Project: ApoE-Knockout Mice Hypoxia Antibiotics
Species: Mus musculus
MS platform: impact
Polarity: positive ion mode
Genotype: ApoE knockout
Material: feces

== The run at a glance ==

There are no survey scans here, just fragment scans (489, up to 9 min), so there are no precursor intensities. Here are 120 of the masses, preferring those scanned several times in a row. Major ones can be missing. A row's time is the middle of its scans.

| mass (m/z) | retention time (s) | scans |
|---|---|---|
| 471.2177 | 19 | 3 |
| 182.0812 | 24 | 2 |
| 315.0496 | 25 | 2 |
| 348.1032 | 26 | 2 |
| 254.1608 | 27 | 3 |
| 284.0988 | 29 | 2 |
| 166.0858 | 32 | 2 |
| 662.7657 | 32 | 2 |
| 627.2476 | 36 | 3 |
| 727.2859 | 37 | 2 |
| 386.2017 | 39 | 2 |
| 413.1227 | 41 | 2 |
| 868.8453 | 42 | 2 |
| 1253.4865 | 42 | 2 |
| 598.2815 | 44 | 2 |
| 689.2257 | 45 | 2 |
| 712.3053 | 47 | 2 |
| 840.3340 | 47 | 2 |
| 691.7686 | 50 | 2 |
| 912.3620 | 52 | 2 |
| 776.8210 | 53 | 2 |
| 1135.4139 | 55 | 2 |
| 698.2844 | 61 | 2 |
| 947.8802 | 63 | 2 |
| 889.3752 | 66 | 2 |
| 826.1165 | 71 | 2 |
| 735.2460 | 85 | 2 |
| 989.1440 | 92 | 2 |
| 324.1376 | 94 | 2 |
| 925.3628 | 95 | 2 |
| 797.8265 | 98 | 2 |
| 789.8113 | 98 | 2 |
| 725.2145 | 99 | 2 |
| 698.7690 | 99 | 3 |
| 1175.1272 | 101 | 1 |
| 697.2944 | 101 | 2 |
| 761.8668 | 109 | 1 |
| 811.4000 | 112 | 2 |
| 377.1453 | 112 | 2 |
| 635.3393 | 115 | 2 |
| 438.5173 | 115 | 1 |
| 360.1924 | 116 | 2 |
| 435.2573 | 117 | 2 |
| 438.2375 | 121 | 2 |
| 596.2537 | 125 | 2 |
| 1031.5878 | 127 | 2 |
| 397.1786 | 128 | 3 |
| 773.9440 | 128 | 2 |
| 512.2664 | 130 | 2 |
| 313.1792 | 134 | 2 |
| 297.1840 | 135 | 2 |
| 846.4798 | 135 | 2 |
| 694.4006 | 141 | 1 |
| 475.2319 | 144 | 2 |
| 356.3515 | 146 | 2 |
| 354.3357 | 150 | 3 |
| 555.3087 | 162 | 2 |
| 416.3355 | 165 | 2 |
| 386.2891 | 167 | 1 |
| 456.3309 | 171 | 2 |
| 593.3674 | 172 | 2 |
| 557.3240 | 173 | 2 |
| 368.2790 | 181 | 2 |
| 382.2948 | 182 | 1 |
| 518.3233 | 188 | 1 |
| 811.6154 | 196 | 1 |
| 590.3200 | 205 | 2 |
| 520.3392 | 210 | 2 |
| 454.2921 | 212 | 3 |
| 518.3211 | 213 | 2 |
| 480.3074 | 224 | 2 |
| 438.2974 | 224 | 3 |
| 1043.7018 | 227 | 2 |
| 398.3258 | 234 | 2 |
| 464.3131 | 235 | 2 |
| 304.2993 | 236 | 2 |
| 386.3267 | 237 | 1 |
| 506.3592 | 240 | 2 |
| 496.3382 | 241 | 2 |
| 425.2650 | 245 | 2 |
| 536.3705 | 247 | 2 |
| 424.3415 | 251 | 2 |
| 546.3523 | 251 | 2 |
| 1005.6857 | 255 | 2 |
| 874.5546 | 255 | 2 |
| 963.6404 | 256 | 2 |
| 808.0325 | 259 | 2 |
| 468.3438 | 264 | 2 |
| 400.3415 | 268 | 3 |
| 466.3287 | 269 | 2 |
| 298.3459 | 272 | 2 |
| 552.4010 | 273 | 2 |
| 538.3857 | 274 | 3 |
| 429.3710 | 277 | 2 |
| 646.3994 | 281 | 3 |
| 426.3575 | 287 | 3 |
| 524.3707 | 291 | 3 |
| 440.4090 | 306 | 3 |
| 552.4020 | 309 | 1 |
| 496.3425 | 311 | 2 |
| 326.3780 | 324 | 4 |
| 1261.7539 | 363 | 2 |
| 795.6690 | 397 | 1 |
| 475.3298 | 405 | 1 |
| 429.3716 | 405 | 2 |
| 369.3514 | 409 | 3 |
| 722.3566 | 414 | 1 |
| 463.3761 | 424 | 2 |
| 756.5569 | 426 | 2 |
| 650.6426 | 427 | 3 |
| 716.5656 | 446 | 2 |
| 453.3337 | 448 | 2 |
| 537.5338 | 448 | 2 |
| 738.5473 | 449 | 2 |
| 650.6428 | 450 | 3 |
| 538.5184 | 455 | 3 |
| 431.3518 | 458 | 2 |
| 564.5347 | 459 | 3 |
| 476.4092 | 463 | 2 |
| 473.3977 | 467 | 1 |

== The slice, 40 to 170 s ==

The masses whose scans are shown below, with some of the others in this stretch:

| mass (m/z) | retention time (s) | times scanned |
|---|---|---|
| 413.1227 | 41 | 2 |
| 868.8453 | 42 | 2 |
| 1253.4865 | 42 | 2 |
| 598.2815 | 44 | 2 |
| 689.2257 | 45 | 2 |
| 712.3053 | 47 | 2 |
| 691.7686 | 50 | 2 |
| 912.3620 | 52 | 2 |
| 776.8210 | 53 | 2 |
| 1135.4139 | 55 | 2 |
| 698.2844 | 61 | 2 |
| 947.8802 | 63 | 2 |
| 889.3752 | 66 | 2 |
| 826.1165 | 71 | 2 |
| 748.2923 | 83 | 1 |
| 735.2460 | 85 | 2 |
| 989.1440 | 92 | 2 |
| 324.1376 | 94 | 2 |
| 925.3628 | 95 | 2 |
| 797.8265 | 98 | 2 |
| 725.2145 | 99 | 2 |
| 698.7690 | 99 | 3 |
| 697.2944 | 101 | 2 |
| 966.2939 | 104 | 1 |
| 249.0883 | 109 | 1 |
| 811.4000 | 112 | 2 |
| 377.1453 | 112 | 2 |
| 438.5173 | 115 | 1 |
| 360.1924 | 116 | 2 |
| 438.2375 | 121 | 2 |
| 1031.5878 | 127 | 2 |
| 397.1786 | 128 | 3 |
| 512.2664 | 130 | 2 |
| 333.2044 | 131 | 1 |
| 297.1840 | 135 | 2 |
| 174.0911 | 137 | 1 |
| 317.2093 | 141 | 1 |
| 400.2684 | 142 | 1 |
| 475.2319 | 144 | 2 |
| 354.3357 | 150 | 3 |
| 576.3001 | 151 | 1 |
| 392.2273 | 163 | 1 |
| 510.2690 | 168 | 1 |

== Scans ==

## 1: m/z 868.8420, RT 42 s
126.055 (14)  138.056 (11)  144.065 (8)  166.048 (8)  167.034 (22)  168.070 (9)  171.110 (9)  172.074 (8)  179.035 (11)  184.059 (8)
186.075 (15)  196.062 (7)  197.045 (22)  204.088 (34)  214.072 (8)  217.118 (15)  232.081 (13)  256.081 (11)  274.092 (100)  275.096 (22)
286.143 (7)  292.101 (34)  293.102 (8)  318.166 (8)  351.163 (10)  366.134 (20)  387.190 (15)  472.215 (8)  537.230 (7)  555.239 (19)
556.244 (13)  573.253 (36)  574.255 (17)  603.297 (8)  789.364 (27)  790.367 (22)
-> Fragments with one fitting formula: 144.065 C6H10NO3+, 126.055 C6H8NO2+.

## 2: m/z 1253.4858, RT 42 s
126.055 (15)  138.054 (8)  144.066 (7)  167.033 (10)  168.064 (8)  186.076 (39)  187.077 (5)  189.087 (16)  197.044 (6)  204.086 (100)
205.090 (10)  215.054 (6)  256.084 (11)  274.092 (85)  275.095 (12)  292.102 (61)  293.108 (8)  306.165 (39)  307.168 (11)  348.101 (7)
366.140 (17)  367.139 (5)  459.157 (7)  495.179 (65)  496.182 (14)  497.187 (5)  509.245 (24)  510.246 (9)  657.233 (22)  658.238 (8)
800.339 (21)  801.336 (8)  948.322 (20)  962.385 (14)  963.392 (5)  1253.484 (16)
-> Fragments with one fitting formula: 144.066 C6H10NO3+, 126.055 C6H8NO2+.

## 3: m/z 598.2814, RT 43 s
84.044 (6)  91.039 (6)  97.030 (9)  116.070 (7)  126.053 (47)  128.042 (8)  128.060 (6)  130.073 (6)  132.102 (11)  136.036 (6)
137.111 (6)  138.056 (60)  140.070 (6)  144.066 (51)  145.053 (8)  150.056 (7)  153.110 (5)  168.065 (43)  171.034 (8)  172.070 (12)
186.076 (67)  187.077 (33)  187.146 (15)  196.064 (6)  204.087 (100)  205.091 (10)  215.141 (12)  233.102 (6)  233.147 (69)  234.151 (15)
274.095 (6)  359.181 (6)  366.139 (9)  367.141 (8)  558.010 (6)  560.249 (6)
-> Ion C24H44N3O14+, likely [M+H]+ of C24H43N3O14; structure open. (p = 0.91). Class: Organooxygen compounds. This scan alone may not settle the call.
Fragment ions: m/z 366.139 C14H24NO10+; m/z 359.181 C16H27N2O7+; m/z 233.102 C10H17O6+; m/z 215.141 C13H17N3+•; m/z 204.087 C8H14NO5+; m/z 187.146 C14H19+; m/z 186.076 C8H12NO4+; m/z 168.065 C8H10NO3+; m/z 140.070 C7H10NO2+; m/z 138.056 C7H8NO2+; m/z 132.102 C6H14NO2+; m/z 116.070 C5H10NO2+; m/z 91.039 C3H7O3+; m/z 84.044 C4H6NO+

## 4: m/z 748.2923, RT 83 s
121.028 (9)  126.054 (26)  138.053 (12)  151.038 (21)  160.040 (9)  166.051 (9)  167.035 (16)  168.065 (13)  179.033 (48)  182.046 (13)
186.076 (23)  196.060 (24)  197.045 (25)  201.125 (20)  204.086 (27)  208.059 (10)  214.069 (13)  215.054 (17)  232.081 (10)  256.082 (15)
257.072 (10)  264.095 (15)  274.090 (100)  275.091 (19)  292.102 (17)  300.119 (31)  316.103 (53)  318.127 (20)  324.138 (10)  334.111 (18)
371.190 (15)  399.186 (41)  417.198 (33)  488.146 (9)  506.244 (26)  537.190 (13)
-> Formula candidates: C38H47NNaO13+ 0.08.

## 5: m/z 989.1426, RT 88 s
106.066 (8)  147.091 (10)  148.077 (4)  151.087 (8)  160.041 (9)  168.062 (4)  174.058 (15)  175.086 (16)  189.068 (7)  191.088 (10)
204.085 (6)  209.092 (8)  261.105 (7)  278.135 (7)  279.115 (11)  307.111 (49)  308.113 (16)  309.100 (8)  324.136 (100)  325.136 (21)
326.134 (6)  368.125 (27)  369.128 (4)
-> Fragments with one fitting formula: 147.091 C9H11N2+, 106.066 C7H8N+.

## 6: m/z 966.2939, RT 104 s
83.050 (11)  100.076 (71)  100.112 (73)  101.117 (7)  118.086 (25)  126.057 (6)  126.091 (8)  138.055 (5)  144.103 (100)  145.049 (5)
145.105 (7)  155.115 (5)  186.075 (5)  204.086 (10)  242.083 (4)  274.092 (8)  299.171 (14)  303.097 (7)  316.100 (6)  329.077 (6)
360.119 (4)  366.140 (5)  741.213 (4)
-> Fragments with one fitting formula: 138.055 C7H8NO2+, 118.086 C5H12NO2+, 100.112 C6H14N+, 100.076 C5H10NO+.

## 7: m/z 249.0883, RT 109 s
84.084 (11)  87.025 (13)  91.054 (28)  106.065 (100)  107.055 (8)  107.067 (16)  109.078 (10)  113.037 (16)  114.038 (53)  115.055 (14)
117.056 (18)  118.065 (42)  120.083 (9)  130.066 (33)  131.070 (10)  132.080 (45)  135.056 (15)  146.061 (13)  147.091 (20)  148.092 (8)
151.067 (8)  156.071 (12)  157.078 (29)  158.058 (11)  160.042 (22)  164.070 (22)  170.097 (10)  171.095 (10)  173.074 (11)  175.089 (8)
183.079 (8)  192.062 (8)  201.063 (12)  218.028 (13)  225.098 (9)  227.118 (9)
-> Fragments with one fitting formula: 147.091 C9H11N2+, 132.080 C9H10N+, 118.065 C8H8N+, 115.055 C9H7+, 106.065 C7H8N+, 91.054 C7H7+. Commonly read as 91.054 (benzyl or tropylium), though other structures fit.

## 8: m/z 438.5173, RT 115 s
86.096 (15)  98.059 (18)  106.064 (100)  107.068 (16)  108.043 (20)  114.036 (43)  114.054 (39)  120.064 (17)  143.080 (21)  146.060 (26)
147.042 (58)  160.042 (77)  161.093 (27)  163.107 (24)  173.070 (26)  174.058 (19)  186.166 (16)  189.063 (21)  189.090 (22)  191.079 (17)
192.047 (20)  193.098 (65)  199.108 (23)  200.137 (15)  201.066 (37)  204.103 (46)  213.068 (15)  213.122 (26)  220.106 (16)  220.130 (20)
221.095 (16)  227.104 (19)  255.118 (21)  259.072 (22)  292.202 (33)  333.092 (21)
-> Fragments with one fitting formula: 163.107 C6H15N2O3+, 120.064 C4H10NO3+, 114.054 C5H8NO2+, 106.064 C7H8N+, 86.096 C5H12N+. Commonly read as 86.096 (leucine or isoleucine immonium), though other structures fit.

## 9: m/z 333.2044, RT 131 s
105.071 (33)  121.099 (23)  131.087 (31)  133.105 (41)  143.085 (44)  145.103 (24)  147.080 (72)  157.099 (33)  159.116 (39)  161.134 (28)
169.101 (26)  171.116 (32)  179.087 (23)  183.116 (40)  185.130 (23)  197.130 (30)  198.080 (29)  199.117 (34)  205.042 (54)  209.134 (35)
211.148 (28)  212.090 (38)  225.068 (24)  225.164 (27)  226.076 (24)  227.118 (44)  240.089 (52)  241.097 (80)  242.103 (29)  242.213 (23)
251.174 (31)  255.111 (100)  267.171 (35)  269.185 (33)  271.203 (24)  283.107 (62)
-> Ion C20H29O4+, likely [M+H]+ of C20H28O4; structure open. Much of the strong signal is not assigned to this ion.

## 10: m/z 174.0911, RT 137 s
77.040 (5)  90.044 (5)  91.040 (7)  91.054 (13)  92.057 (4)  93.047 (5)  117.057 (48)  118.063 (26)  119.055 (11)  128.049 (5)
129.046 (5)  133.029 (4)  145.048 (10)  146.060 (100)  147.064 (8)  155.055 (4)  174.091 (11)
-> Mass differences fit C2H4 to 146.060. Formula candidates: C11H12NO+ 0.79. If right, neutral C11H11NO, [M+H]+. Under C11H12NO+: peaks explained: 146.060 C9H8NO+, 128.049 C9H6N+, 91.054 C7H7+.

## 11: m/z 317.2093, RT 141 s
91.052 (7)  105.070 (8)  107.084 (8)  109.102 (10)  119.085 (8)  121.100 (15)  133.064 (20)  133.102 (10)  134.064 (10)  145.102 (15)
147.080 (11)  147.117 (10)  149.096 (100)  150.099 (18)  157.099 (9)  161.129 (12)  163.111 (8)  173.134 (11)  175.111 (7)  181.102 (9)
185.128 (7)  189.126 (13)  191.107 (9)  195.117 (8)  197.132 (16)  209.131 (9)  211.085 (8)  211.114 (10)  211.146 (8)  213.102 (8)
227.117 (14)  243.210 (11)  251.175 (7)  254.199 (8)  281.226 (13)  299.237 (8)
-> Ion C20H29O3+, likely [M+H]+ of C20H28O3; structure open. (p = 0.74).
Fragment ions: m/z 243.210 C18H27+ (C2H2O3 lost); m/z 197.132 C15H17+ (C5H12O3 lost); m/z 189.126 C13H17O+ (C7H12O2 lost); m/z 175.111 C12H15O+ (C8H14O2 lost); m/z 163.111 C11H15O+ (C9H14O2 lost); m/z 149.096 C10H13O+ (C10H16O2 lost); m/z 147.117 C11H15+ (C9H14O3 lost); m/z 147.080 C10H11O+ (C10H18O2 lost); m/z 133.064 C9H9O+ (C11H20O2 lost); m/z 121.100 C9H13+ (C11H16O3 lost); m/z 119.085 C9H11+ (C11H18O3 lost); m/z 109.102 C8H13+; m/z 105.070 C8H9+

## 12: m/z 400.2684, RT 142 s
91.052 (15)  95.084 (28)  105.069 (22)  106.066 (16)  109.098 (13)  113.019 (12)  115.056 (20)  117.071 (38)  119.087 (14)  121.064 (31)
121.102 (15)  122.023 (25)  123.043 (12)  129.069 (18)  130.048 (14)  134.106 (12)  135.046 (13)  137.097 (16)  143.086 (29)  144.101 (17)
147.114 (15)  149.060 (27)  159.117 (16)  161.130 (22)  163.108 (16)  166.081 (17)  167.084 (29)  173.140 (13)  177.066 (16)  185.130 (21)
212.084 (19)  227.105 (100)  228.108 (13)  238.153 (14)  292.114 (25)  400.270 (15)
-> Tentative composition C21H38NO6+. This scan alone may not settle the call.

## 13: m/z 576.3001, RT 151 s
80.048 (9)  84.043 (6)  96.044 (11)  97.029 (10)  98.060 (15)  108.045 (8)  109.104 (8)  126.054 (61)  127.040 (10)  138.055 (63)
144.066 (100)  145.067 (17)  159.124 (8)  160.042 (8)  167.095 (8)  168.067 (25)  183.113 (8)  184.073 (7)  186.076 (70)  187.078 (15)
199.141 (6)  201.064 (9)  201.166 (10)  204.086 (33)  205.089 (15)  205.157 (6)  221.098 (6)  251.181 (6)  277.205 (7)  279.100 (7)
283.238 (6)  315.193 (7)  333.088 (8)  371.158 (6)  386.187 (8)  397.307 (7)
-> Tentative composition C27H46NO12+. (p = 0.75).
Fragment ions: m/z 315.193 C20H27O3+; m/z 279.100 C18H15O3+; m/z 205.157 C14H21O+; m/z 204.086 C8H14NO5+; m/z 186.076 C8H12NO4+; m/z 144.066 C6H10NO3+; m/z 138.055 C7H8NO2+; m/z 126.054 C6H8NO2+; m/z 108.045 C6H6NO+; m/z 98.060 C5H8NO+; m/z 97.029 C5H5O2+; m/z 96.044 C5H6NO+; m/z 84.043 C4H6NO+

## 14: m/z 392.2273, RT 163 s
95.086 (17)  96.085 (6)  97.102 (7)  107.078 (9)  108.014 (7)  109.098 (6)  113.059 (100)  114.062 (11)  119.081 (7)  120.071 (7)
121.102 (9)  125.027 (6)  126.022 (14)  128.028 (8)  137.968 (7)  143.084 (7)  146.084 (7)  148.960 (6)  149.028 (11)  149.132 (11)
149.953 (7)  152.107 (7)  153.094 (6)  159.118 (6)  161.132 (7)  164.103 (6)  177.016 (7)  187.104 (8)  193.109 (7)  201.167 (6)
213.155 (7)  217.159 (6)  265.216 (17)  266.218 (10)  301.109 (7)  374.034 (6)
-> Tentative composition C18H34NO8+. (p = 0.54).
Fragment ions: m/z 265.216 C17H29O2+ (CH5NO6 lost); m/z 217.159 C15H21O+; m/z 161.132 C12H17+; m/z 152.107 C9H14NO+; m/z 149.132 C11H17+; m/z 113.059 C6H9O2+; m/z 97.102 C7H13+; m/z 95.086 C7H11+

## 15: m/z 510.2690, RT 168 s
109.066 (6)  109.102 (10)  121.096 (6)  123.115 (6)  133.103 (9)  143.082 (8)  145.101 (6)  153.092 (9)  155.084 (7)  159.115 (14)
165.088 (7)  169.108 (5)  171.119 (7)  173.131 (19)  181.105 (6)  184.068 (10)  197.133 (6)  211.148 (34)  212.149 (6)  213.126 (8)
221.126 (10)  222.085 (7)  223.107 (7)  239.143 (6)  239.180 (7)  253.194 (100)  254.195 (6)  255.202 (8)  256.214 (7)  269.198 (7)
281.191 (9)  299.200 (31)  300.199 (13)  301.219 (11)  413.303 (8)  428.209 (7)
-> Ion C26H40NO9+, likely [M+NH4]+ of C26H36O9; structure open. (p = 0.77).
Fragment ions: m/z 299.200 C20H27O2+; m/z 281.191 C20H25O+; m/z 253.194 C19H25+; m/z 239.180 C18H23+; m/z 239.143 C17H19O+; m/z 213.126 C15H17O+; m/z 211.148 C16H19+; m/z 197.133 C15H17+; m/z 173.131 C13H17+; m/z 145.101 C11H13+

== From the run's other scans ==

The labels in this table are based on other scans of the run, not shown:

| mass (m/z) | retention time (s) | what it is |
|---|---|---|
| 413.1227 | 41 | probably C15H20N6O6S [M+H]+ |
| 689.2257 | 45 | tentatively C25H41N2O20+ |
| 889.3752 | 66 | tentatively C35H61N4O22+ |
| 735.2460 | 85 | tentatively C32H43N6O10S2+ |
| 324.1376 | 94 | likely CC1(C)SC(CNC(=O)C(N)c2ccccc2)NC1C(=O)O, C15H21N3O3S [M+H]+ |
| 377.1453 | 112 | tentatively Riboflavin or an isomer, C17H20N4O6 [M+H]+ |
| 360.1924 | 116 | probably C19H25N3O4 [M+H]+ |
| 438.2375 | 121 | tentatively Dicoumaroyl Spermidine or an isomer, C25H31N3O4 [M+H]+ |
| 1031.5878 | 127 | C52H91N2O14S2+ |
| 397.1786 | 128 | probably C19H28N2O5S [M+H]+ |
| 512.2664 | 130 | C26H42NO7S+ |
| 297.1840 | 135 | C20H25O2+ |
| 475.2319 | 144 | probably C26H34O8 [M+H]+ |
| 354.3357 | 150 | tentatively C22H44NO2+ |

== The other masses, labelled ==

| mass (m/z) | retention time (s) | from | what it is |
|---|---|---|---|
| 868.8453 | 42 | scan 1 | not assigned |
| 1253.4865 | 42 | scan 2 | not assigned |
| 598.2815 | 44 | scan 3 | probably C24H43N3O14 [M+H]+ |
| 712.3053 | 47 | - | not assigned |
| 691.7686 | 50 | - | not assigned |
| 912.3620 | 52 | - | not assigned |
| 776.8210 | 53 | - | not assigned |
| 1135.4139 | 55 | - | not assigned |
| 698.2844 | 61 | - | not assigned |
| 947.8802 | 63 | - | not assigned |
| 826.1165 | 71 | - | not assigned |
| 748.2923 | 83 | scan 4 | not assigned |
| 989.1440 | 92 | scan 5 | not assigned |
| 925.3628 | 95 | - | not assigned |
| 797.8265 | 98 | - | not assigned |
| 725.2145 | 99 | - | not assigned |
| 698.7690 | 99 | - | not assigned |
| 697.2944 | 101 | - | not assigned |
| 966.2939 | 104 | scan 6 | not assigned |
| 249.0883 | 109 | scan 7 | not assigned |
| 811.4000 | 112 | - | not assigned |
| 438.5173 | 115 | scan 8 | not assigned |
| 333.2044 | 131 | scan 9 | probably C20H28O4 [M+H]+ (the spectrum may be mixed) |
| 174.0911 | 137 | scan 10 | not assigned |
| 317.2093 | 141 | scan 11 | probably C20H28O3 [M+H]+ |
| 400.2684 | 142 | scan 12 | tentatively C21H38NO6+ |
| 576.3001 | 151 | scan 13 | tentatively C27H46NO12+ |
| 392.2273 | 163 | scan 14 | tentatively C18H34NO8+ |
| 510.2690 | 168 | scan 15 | probably C26H36O9 [M+NH4]+ |